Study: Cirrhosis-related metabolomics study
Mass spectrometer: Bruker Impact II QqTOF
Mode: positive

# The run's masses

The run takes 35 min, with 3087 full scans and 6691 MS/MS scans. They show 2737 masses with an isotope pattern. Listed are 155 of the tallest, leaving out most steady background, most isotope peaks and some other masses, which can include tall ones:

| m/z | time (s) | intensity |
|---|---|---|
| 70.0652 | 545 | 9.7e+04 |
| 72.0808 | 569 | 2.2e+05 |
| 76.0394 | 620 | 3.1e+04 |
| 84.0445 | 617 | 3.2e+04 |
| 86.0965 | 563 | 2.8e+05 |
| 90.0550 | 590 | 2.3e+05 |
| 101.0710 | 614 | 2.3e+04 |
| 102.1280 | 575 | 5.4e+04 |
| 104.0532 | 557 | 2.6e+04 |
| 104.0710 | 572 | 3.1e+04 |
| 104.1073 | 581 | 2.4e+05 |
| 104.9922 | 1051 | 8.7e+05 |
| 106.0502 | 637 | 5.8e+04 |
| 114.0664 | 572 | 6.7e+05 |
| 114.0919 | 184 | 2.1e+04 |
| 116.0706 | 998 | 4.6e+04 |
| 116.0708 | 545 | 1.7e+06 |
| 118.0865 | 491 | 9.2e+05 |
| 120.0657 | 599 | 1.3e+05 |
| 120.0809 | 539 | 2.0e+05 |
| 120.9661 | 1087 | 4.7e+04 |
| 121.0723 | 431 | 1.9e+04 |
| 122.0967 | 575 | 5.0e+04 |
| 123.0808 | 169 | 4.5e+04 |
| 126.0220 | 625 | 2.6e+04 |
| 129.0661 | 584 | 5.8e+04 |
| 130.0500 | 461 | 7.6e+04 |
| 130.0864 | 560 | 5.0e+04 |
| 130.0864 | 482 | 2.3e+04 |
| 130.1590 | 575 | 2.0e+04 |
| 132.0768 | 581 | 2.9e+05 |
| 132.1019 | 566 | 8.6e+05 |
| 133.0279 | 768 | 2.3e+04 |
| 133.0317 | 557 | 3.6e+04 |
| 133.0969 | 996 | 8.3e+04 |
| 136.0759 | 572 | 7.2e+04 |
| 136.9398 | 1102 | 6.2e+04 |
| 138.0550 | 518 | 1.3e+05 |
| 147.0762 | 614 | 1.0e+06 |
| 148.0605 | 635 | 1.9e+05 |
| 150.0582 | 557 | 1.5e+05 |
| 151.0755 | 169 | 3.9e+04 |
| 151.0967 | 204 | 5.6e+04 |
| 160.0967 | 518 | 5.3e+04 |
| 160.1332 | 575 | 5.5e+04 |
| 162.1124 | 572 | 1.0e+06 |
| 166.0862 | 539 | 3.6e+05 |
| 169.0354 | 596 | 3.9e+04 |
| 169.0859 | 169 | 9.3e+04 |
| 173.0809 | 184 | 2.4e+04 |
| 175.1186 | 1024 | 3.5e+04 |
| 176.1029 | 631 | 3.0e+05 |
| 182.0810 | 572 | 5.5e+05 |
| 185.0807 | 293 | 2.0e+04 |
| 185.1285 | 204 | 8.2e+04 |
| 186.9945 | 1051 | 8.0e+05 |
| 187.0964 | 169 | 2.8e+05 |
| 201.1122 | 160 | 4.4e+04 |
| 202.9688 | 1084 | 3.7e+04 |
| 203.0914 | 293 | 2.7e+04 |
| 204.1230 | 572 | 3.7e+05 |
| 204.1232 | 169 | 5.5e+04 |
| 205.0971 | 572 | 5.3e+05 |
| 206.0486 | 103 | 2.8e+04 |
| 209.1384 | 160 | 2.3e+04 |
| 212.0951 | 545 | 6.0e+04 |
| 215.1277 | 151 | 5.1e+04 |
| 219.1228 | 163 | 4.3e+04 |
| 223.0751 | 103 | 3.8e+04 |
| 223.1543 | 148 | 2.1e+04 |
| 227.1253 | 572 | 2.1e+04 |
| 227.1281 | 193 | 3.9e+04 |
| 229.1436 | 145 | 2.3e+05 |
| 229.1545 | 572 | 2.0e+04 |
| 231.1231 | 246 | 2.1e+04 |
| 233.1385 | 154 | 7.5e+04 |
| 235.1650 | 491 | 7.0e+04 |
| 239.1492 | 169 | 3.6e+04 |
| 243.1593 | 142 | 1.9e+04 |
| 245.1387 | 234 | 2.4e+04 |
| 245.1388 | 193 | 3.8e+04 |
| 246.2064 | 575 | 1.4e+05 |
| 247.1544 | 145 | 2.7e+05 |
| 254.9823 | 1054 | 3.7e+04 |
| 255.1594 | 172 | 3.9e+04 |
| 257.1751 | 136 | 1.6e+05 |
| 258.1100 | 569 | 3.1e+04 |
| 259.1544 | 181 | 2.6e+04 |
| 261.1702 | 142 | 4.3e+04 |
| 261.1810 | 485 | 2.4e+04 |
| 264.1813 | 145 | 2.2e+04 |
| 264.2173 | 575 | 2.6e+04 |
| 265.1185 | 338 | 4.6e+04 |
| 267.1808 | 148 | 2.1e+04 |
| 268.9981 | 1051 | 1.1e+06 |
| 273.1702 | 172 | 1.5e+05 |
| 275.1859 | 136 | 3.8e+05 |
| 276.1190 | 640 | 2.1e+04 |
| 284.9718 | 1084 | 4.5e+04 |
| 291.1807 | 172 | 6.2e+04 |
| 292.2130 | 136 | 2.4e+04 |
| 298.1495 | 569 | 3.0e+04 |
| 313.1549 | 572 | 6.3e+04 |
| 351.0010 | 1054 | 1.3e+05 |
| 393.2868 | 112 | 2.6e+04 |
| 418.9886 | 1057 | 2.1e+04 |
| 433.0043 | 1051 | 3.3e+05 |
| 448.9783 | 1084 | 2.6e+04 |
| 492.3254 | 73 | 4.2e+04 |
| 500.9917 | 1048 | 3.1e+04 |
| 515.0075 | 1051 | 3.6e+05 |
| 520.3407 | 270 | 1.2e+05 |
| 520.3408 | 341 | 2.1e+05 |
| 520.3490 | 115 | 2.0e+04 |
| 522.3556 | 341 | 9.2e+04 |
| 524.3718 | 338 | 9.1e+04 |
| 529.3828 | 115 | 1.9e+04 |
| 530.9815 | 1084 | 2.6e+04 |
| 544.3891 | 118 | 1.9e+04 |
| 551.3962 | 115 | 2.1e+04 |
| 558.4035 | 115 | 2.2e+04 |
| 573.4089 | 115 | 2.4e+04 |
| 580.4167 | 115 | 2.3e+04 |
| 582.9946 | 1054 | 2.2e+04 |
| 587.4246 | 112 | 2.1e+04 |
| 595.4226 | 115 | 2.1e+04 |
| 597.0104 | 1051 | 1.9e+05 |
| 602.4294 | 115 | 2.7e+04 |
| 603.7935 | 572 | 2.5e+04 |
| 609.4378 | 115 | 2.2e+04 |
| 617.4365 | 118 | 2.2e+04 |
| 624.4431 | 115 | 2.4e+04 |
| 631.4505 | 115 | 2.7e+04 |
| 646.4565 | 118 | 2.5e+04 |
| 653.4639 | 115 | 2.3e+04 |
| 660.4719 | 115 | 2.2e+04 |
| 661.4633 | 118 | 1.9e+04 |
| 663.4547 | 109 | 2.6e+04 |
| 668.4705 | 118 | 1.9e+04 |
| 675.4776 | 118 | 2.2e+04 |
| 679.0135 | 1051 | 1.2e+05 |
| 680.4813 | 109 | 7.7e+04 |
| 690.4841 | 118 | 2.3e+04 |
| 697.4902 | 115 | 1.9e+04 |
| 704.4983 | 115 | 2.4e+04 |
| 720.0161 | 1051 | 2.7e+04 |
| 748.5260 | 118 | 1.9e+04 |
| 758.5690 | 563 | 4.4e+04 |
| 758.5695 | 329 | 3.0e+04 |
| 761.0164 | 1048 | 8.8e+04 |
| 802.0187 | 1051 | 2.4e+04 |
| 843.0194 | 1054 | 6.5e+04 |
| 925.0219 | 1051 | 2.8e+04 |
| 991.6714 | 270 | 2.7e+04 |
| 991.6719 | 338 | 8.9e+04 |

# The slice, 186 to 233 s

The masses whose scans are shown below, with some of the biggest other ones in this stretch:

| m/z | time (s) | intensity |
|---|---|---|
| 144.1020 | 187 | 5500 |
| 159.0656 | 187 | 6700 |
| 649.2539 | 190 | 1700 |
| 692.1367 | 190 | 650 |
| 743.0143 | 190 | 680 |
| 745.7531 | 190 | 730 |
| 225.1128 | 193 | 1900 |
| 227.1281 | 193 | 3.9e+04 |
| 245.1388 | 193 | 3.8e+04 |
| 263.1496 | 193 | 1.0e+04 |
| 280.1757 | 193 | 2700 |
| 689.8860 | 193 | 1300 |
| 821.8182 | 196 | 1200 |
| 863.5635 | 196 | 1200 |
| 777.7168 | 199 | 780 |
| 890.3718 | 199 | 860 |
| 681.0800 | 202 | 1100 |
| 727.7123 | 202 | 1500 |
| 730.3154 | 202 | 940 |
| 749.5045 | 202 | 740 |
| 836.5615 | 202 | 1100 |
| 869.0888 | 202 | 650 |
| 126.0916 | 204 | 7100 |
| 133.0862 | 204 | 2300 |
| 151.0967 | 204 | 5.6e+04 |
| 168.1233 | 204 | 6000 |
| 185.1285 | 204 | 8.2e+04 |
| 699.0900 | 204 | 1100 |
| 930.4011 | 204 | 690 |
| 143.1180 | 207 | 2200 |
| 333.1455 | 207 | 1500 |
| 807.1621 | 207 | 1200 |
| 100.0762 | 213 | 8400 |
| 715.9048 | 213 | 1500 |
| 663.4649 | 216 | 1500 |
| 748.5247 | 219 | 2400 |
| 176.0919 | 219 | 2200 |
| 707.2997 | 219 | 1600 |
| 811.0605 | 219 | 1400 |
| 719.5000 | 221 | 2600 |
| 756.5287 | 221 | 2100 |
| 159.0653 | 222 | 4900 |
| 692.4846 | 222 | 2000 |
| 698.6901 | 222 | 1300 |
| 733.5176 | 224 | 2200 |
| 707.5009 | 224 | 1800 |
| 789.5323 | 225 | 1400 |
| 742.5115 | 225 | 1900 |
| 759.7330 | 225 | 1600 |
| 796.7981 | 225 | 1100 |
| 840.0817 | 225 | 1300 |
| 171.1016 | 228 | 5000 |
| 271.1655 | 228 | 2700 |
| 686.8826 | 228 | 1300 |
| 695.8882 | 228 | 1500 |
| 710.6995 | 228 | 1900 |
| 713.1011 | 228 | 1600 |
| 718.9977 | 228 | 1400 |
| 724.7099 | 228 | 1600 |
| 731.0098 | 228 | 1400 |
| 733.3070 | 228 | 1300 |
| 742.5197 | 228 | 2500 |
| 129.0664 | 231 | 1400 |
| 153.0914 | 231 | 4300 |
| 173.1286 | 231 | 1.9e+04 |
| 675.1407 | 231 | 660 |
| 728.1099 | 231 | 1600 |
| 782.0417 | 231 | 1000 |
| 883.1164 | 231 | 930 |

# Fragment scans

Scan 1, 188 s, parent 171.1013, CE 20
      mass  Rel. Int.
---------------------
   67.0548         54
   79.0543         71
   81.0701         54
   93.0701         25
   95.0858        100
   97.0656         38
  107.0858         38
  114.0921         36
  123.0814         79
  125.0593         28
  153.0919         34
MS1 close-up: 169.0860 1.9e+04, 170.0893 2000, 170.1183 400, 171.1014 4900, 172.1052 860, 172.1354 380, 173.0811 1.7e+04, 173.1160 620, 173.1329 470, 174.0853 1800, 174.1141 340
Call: Likely formula C9H14O3 ([M+H]+, ion C9H15O3+).
Peak formulas, by exact mass:
- 153.0919 C9H13O2+
- 125.0593 C7H9O2+
- 123.0814 C8H11O+
- 107.0858 C8H11+
- 97.0656 C6H9O+
- 95.0858 C7H11+
- 93.0701 C7H9+
- 81.0701 C6H9+
- 79.0543 C6H7+
- 67.0548 C5H7+

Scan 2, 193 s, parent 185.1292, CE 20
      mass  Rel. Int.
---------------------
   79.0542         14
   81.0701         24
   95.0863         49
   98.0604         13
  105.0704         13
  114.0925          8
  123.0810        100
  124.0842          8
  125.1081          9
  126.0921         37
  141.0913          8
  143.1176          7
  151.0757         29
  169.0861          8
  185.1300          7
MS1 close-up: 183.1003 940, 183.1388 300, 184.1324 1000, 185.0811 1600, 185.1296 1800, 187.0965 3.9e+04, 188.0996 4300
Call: Likely formula C9H16N2O2 ([M+H]+, ion C9H17N2O2+).
Peak formulas, by exact mass:
- 185.1300 precursor
- 143.1176 C7H15N2O+
- 141.0913 C8H13O2+
- 126.0921 C7H12NO+
- 125.1081 C7H13N2+
- 123.0810 C8H11O+
- 114.0925 C6H12NO+
- 105.0704 C8H9+
- 98.0604 C5H8NO+
- 95.0863 C7H11+
- 81.0701 C6H9+
- 79.0542 C6H7+
Ranked candidates for C9H16N2O2 [M+H]+:
- N-[3-(2-oxopyrrolidin-1-yl)propyl]acetamide, CC(=O)NCCCN1CCCC1=O: 0.48
- none of these: 0.52

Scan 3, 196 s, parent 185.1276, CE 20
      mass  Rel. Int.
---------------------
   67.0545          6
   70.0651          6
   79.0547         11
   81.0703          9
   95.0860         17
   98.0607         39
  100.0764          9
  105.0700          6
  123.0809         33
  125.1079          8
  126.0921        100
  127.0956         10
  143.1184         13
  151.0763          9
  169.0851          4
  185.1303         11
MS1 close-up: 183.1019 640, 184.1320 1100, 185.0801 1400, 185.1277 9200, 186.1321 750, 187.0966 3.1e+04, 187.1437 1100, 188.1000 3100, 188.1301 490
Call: Likely formula C9H16N2O2 ([M+H]+, ion C9H17N2O2+).
Peak formulas, by exact mass:
- 185.1303 precursor
- 143.1184 C7H15N2O+
- 126.0921 C7H12NO+
- 125.1079 C7H13N2+
- 123.0809 C8H11O+
- 105.0700 C8H9+
- 100.0764 C5H10NO+
- 98.0607 C5H8NO+
- 95.0860 C7H11+
- 81.0703 C6H9+
- 79.0547 C6H7+
- 70.0651 C4H8N+
- 67.0545 C5H7+
Ranked candidates for C9H16N2O2 [M+H]+:
- N-[3-(2-oxopyrrolidin-1-yl)propyl]acetamide, CC(=O)NCCCN1CCCC1=O: 0.48
- none of these: 0.52

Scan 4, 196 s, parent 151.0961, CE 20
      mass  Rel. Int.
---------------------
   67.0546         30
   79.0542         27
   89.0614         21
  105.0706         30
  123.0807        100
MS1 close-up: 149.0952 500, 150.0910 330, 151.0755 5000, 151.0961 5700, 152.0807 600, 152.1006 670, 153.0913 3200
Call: The ion is C6H15O4+. Some main peaks are unassigned, so the spectrum may be mixed.

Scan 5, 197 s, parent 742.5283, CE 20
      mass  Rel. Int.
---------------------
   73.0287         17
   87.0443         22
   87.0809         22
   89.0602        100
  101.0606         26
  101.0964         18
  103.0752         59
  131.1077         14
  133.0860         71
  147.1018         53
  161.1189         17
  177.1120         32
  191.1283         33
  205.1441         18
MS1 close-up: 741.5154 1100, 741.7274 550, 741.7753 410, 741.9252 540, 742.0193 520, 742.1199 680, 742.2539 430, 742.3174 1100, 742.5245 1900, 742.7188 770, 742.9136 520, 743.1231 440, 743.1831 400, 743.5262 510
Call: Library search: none. No confident formula. Fragments with one fitting formula: 131.1077 C7H15O2+, 101.0606 C5H9O2+, 89.0602 C4H9O2+, 87.0443 C4H7O2+, 73.0287 C3H5O2+. Commonly read as 89.0602 (polyethylene glycol unit), though other structures fit. The spectrum may be mixed.

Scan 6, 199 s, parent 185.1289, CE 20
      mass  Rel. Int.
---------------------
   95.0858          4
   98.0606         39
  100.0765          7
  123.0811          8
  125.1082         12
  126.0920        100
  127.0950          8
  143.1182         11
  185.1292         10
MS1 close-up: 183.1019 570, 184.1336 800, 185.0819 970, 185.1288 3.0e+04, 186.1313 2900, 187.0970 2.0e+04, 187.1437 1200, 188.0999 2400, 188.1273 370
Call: [M+H]+ of C9H16N2O2, probably N-[3-(2-oxopyrrolidin-1-yl)propyl]acetamide, CC(=O)NCCCN1CCCC1=O. Likely class: Pyrrolidines.
Peak formulas, by exact mass:
- 185.1292 precursor
- 143.1182 C7H15N2O+
- 126.0920 C7H12NO+ from *CCCN1CCCC1=O
- 125.1082 C7H13N2+
- 123.0811 C8H11O+
- 100.0765 C5H10NO+
- 98.0606 C5H8NO+
- 95.0858 C7H11+
Ranked candidates for C9H16N2O2 [M+H]+:
- N-[3-(2-oxopyrrolidin-1-yl)propyl]acetamide, CC(=O)NCCCN1CCCC1=O: 0.76
- none of these: 0.24

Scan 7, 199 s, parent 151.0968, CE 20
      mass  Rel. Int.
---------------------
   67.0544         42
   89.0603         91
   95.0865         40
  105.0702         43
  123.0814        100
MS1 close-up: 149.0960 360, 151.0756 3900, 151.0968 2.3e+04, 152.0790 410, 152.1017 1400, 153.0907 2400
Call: The ion is C6H15O4+. Some main peaks are unassigned, so the spectrum may be mixed.

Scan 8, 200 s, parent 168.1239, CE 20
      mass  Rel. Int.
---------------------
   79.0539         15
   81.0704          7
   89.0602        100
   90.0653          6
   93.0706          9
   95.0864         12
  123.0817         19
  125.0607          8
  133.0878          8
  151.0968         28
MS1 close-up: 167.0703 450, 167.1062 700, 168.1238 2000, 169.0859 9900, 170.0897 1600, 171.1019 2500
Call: [M+NH4]+ of C6H14O4, probably Triethylene glycol, OCCOCCOCCO. Likely class: Organooxygen compounds.
Peak formulas, by exact mass:
- 151.0968 C6H15O4+
- 89.0602 C4H9O2+ from *CCOCCO
- 79.0539 C6H7+
Ranked candidates for C6H14O4 [M+NH4]+:
- Triethylene glycol, OCCOCCOCCO: 0.78
- none of these: 0.22

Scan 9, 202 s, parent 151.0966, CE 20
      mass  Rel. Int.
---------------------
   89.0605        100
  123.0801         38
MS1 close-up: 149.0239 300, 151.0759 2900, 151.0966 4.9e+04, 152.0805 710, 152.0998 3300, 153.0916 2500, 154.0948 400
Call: Elutes with scan 8, and the two masses fit one molecule, C6H14O4, as [M+NH4]+ there and [M+H]+ here. [M+H]+ of C6H14O4, probably Triethylene glycol, OCCOCCOCCO. Likely class: Organooxygen compounds.
Peak formulas, by exact mass:
- 89.0605 C4H9O2+ from *CCOCCO
Ranked candidates for C6H14O4 [M+H]+:
- Triethylene glycol, OCCOCCOCCO: 0.80
- none of these: 0.20

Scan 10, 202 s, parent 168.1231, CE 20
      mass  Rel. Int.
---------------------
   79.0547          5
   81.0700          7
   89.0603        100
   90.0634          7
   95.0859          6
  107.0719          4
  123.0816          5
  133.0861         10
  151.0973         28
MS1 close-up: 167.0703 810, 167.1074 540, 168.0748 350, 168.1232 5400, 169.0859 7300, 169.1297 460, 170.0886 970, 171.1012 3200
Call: [M+NH4]+ of C6H14O4, probably Triethylene glycol, OCCOCCOCCO. Likely class: Organooxygen compounds.
Peak formulas, by exact mass:
- 151.0973 C6H15O4+
- 133.0861 C6H13O3+
- 89.0603 C4H9O2+ from *CCOCCO
- 79.0547 C6H7+
Ranked candidates for C6H14O4 [M+NH4]+:
- Triethylene glycol, OCCOCCOCCO: 0.80
- none of these: 0.20

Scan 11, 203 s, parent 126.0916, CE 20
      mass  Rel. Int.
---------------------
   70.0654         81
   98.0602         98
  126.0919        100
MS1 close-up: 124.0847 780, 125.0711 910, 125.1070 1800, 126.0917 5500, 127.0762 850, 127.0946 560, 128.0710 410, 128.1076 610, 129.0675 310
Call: Appears at about the same time as scan 6, which has this ion among its fragments, so it may be a piece broken off in the ion source. From this scan alone: The ion is C7H12NO+. Possibly formed in the source.
Peak formulas, by exact mass:
- 126.0919 precursor
- 98.0602 C5H8NO+
- 70.0654 C4H8N+

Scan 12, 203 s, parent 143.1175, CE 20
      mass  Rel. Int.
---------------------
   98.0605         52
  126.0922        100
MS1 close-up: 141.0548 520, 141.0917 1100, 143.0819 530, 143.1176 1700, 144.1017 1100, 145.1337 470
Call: Elutes with scan 6, which has this ion among its fragments, so it may be a piece broken off in the ion source. Without that clue: The ion is C7H15N2O+.
Peak formulas, by exact mass:
- 126.0922 C7H12NO+
- 98.0605 C5H8NO+

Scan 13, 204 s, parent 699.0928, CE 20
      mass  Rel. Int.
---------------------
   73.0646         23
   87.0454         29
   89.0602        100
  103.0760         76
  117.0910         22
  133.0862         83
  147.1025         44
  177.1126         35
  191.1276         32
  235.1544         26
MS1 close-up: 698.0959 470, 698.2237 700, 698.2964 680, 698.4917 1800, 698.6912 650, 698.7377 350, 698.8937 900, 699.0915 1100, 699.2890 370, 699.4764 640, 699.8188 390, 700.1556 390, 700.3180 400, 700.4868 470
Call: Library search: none. Ranked ion formulas (unconfirmed): C33H24NaO16+, score 0.21. Fragments with one fitting formula: 147.1025 C7H15O3+, 89.0602 C4H9O2+, 87.0454 C4H7O2+. Commonly read as 89.0602 (polyethylene glycol unit), though other structures fit. The spectrum may be mixed.

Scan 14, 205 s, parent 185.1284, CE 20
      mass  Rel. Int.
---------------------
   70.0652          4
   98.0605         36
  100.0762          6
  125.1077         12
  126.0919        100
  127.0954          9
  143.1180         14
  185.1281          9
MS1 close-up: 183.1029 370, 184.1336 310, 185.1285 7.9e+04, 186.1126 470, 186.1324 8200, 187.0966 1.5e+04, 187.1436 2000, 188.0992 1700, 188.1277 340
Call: The ion is C9H17N2O2+. Likely class: Pyrrolidines.
Peak formulas, by exact mass:
- 185.1281 precursor
- 143.1180 C7H15N2O+
- 126.0919 C7H12NO+
- 125.1077 C7H13N2+
- 100.0762 C5H10NO+
- 98.0605 C5H8NO+
- 70.0652 C4H8N+

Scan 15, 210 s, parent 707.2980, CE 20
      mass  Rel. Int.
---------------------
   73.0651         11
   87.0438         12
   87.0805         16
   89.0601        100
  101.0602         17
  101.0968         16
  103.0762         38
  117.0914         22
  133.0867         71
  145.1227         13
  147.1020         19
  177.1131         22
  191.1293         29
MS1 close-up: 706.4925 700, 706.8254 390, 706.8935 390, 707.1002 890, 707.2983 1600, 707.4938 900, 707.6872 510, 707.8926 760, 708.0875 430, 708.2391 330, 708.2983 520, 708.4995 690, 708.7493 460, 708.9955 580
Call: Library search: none. Ranked ion formulas (unconfirmed): C28H51O20+, score 0.43. Fragments with one fitting formula: 103.0762 C5H11O2+, 89.0601 C4H9O2+, 87.0438 C4H7O2+. Commonly read as 89.0601 (polyethylene glycol unit), though other structures fit. The spectrum may be mixed.

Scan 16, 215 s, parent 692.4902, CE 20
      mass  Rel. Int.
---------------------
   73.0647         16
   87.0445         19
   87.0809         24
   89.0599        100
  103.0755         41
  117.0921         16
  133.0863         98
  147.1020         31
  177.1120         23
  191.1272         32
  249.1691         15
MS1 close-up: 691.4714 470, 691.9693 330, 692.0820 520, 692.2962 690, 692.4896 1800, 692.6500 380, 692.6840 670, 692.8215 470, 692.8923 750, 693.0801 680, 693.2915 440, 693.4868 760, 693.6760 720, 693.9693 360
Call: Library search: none. Ranked ion formulas (unconfirmed): C36H70NO11+, score 0.33; C36H71NO9P+, score 0.10. Fragments with one fitting formula: 117.0921 C6H13O2+, 89.0599 C4H9O2+, 87.0445 C4H7O2+. Commonly read as 89.0599 (polyethylene glycol unit), though other structures fit. The spectrum may be mixed.

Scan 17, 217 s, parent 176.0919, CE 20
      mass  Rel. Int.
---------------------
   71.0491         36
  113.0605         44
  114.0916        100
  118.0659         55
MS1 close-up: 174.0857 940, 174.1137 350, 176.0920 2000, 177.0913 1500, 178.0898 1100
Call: The ion is C7H14NO4+.
Peak formulas, by exact mass:
- 114.0916 C6H12NO+
- 113.0605 C6H9O2+
- 71.0491 C4H7O+
Ranked candidates for C7H13NO4 [M+H]+:
- 2-aminoheptanedioic acid, NC(CCCCC(=O)O)C(=O)O: 0.11
- none of these: 0.89

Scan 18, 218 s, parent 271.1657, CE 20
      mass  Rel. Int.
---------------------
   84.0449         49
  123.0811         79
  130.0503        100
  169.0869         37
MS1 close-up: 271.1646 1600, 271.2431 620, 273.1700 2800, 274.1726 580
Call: A weak lead: FA 8:1 amide of glutamine, C13H22N2O4, [M+H]+.
Peak formulas, by exact mass:
- 169.0869 C9H13O3+
- 130.0503 C5H8NO3+
- 123.0811 C8H11O+
- 84.0449 C4H6NO+

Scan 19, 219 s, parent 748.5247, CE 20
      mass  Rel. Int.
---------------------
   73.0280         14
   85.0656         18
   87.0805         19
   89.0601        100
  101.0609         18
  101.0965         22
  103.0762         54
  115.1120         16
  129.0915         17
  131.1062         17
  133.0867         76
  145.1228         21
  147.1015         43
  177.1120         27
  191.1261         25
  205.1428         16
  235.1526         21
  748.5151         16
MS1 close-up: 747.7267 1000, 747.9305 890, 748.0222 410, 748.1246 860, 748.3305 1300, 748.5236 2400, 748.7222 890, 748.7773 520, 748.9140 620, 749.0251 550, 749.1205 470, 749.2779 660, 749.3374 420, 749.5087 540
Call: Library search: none. No confident formula. Fragments with one fitting formula: 103.0762 C5H11O2+, 101.0609 C5H9O2+, 89.0601 C4H9O2+, 85.0656 C5H9O+, 73.0280 C3H5O2+. Commonly read as 89.0601 (polyethylene glycol unit), though other structures fit. The spectrum may be mixed.

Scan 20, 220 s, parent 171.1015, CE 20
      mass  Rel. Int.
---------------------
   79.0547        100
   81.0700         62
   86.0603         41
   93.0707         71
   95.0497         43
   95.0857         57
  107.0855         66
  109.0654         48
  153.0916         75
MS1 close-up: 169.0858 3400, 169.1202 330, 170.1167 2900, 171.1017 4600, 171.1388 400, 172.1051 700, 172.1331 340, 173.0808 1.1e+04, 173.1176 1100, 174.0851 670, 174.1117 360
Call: The ion is C9H15O3+. Possibly formed in the source.
Peak formulas, by exact mass:
- 153.0916 C9H13O2+
- 109.0654 C7H9O+
- 107.0855 C8H11+
- 95.0857 C7H11+
- 95.0497 C6H7O+
- 93.0707 C7H9+
- 81.0700 C6H9+
- 79.0547 C6H7+

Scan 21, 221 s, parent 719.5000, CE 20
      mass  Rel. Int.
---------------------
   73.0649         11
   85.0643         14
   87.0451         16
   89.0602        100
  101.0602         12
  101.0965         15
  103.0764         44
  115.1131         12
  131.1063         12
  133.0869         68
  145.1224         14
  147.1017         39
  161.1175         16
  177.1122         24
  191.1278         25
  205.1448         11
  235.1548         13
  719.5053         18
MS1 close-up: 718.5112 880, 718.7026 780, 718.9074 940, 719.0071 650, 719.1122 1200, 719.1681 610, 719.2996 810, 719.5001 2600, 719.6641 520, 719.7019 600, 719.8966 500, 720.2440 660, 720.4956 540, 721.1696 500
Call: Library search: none. No confident formula. Fragments with one fitting formula: 133.0869 C6H13O3+, 115.1131 C7H15O+, 103.0764 C5H11O2+, 89.0602 C4H9O2+, 87.0451 C4H7O2+. Commonly read as 133.0869 (polyethylene glycol unit), 89.0602 (polyethylene glycol unit), though other structures fit. The spectrum may be mixed.

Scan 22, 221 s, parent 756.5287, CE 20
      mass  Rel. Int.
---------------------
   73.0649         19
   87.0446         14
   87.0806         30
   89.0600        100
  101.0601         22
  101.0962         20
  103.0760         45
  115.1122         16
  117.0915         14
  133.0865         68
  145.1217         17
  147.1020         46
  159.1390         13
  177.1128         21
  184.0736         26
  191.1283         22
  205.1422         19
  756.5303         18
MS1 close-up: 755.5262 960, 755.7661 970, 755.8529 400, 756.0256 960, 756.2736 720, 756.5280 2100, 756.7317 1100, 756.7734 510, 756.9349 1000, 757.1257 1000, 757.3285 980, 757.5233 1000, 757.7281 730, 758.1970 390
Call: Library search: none. Ranked ion formulas (unconfirmed): C41H74NO11+, score 0.15. Fragments with one fitting formula: 159.1390 C9H19O2+, 89.0600 C4H9O2+, 87.0446 C4H7O2+. Commonly read as 89.0600 (polyethylene glycol unit), though other structures fit. The spectrum may be mixed.

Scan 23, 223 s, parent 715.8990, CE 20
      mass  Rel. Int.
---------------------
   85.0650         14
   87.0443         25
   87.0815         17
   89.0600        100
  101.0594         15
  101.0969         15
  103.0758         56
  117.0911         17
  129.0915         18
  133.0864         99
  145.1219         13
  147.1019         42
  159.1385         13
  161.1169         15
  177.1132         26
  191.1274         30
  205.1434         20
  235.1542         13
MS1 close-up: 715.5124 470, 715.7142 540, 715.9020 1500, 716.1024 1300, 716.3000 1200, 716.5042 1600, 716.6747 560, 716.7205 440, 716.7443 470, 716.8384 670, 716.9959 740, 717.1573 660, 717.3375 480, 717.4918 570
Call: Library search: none. No confident formula. Fragments with one fitting formula: 89.0600 C4H9O2+, 87.0815 C5H11O+, 87.0443 C4H7O2+. Commonly read as 89.0600 (polyethylene glycol unit), though other structures fit. The spectrum may be mixed.

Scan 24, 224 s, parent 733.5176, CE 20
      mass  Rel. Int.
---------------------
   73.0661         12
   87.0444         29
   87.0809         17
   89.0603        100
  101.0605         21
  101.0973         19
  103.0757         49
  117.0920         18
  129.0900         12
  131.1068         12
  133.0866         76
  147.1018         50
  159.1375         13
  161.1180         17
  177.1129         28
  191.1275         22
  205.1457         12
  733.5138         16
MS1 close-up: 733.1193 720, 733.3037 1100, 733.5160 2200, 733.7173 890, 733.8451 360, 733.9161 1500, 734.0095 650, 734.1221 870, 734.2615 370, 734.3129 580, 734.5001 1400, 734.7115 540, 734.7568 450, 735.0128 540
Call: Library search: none. No confident formula. Fragments with one fitting formula: 117.0920 C6H13O2+, 101.0973 C6H13O+, 89.0603 C4H9O2+, 87.0444 C4H7O2+, 73.0661 C4H9O+. Commonly read as 89.0603 (polyethylene glycol unit), though other structures fit. The spectrum may be mixed.

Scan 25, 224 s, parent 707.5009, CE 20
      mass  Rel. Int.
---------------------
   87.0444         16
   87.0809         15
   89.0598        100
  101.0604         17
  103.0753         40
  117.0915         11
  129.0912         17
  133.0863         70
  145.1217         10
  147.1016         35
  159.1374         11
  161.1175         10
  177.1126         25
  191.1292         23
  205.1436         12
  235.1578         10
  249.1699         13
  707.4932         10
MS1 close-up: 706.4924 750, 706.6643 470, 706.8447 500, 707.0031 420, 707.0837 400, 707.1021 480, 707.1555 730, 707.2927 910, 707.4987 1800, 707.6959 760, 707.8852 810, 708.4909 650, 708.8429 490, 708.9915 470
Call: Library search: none. No confident formula. Fragments with one fitting formula: 89.0598 C4H9O2+, 87.0444 C4H7O2+. Commonly read as 89.0598 (polyethylene glycol unit), though other structures fit. The spectrum may be mixed.

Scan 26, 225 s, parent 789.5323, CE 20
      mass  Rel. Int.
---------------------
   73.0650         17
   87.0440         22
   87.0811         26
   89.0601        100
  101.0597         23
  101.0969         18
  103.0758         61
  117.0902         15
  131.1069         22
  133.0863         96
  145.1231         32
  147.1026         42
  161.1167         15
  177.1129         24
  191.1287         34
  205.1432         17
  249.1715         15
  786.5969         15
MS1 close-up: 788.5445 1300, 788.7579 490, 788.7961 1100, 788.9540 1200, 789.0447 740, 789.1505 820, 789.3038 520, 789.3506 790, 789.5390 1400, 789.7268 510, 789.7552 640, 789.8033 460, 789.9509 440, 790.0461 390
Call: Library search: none. No confident formula. Fragments with one fitting formula: 147.1026 C7H15O3+, 89.0601 C4H9O2+, 87.0440 C4H7O2+. Commonly read as 89.0601 (polyethylene glycol unit), though other structures fit. The spectrum may be mixed.

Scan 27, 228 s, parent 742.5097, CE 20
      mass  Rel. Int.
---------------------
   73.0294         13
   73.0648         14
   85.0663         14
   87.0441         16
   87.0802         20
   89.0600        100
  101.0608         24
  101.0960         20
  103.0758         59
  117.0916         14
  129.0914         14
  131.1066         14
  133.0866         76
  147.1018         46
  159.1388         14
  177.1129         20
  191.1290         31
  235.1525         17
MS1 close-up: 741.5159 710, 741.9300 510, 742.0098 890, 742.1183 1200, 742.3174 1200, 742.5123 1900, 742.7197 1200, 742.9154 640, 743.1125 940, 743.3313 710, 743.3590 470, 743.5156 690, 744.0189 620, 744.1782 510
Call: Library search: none. Ranked ion formulas (unconfirmed): C40H72NO11+, score 0.42. Fragments with one fitting formula: 101.0608 C5H9O2+, 89.0600 C4H9O2+, 87.0441 C4H7O2+, 73.0294 C3H5O2+. Commonly read as 89.0600 (polyethylene glycol unit), though other structures fit. The spectrum may be mixed.

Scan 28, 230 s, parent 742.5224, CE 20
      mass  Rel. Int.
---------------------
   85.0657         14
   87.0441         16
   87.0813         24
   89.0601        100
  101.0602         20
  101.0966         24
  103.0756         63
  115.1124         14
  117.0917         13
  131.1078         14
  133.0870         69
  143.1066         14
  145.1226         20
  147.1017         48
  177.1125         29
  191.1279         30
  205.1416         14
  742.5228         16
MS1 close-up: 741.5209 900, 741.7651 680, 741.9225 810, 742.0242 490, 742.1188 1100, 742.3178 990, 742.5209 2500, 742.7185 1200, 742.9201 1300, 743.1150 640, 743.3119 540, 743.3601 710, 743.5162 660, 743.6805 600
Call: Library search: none. No confident formula. Fragments with one fitting formula: 133.0870 C6H13O3+, 131.1078 C7H15O2+, 89.0601 C4H9O2+, 87.0813 C5H11O+, 87.0441 C4H7O2+, 85.0657 C5H9O+. Commonly read as 133.0870 (polyethylene glycol unit), 89.0601 (polyethylene glycol unit), though other structures fit. The spectrum may be mixed.

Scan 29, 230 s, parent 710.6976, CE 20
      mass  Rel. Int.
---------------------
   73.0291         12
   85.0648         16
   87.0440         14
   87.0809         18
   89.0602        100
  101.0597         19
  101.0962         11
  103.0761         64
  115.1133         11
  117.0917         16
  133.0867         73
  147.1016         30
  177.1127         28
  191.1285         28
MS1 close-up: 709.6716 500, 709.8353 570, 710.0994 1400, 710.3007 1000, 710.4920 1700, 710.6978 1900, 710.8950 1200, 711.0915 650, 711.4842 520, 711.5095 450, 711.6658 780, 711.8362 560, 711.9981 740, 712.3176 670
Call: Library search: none. No confident formula. Fragments with one fitting formula: 115.1133 C7H15O+, 89.0602 C4H9O2+, 87.0440 C4H7O2+, 73.0291 C3H5O2+. Commonly read as 89.0602 (polyethylene glycol unit), though other structures fit. The spectrum may be mixed.

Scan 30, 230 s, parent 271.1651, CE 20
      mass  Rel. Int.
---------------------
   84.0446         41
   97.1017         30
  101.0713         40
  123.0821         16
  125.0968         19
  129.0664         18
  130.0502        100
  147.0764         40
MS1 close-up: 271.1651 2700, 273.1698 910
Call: Likely formula C13H22N2O4 ([M+H]+, ion C13H23N2O4+). Likely class: Carboxylic acids and derivatives.
Peak formulas, by exact mass:
- 147.0764 C5H11N2O3+
- 130.0502 C5H8NO3+
- 129.0664 C5H9N2O2+
- 125.0968 C8H13O+
- 101.0713 C4H9N2O+
- 97.1017 C7H13+
- 84.0446 C4H6NO+

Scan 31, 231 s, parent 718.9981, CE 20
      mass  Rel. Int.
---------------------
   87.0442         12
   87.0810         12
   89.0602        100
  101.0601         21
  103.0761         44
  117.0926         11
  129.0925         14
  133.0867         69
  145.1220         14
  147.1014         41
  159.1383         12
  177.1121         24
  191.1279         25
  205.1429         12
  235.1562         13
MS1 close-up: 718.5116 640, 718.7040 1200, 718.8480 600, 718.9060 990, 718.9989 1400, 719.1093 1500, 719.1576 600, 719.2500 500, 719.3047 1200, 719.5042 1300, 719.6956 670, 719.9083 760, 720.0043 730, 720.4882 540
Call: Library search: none. No confident formula. Fragments with one fitting formula: 129.0925 C7H13O2+, 89.0602 C4H9O2+, 87.0442 C4H7O2+. Commonly read as 89.0602 (polyethylene glycol unit), though other structures fit. The spectrum may be mixed.

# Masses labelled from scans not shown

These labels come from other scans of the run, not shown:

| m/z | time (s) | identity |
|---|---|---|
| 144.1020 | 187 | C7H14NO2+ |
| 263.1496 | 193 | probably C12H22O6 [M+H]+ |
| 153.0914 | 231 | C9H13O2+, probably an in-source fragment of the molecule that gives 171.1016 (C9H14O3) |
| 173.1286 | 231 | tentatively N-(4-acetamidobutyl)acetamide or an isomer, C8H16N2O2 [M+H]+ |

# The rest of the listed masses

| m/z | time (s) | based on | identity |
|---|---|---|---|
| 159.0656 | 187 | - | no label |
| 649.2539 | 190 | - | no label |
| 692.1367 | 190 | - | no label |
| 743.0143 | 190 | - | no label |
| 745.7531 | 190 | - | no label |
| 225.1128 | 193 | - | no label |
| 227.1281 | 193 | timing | probably [M+H-2H2O]+ of the molecule that gives 263.1496 (C12H22O6) |
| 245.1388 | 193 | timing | probably [M+H-H2O]+ of the molecule that gives 263.1496 (C12H22O6) |
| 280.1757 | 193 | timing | probably [M+NH4]+ of the molecule that gives 263.1496 (C12H22O6) |
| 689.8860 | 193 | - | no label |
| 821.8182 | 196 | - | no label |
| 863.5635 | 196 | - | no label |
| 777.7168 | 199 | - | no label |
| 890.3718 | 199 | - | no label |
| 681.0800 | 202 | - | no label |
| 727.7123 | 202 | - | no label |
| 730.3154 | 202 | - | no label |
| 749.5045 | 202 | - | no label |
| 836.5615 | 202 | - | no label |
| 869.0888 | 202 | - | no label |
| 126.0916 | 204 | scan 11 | C7H12NO+ |
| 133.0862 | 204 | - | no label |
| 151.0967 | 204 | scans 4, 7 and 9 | likely Triethylene glycol, C6H14O4 [M+H]+, usually a lab contaminant |
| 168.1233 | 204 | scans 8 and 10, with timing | probably [M+NH4]+ of the molecule that gives 151.0967 (likely Triethylene glycol), usually a lab contaminant |
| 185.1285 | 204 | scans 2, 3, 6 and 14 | likely N-[3-(2-oxopyrrolidin-1-yl)propyl]acetamide, C9H16N2O2 [M+H]+ |
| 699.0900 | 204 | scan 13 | no label |
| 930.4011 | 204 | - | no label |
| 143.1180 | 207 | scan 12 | C7H15N2O+ |
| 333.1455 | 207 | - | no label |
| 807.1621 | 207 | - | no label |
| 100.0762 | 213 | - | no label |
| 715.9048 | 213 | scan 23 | no label |
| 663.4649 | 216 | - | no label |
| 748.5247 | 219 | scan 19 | no label |
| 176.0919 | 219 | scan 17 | C7H14NO4+ |
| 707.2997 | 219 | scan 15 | no label |
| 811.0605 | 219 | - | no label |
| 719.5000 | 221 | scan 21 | no label |
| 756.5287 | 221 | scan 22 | no label |
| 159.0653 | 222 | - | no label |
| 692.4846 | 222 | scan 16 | no label |
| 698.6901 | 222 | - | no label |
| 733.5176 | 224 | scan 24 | no label |
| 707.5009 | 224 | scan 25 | no label |
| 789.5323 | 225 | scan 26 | no label |
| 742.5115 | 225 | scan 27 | no label |
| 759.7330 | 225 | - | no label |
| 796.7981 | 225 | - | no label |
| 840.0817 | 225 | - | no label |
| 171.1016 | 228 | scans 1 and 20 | probably C9H14O3 [M+H]+ |
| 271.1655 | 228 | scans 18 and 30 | tentatively FA 8:1 amide of glutamine, C13H22N2O4 [M+H]+ |
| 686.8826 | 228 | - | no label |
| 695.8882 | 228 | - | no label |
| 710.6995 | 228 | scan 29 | no label |
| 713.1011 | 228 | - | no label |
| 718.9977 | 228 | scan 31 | no label |
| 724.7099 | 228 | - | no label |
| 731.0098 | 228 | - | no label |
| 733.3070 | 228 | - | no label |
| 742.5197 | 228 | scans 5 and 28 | no label |
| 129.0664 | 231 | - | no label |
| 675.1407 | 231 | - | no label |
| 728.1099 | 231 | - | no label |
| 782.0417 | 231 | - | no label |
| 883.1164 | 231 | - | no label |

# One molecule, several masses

- At 193 s, 4 masses probably come from one molecule, C12H22O6: 263.1496 [M+H]+, 280.1757 [M+NH4]+, 245.1388 [M+H-H2O]+ and 227.1281 [M+H-2H2O]+.
- At 204 s, 2 masses probably come from one molecule, likely Triethylene glycol (C6H14O4), usually a lab contaminant: 151.0967 [M+H]+ and 168.1233 [M+NH4]+.
- At 228 s, 2 masses probably come from one molecule, C9H14O3: 171.1016 [M+H]+ and 153.0914 fragment.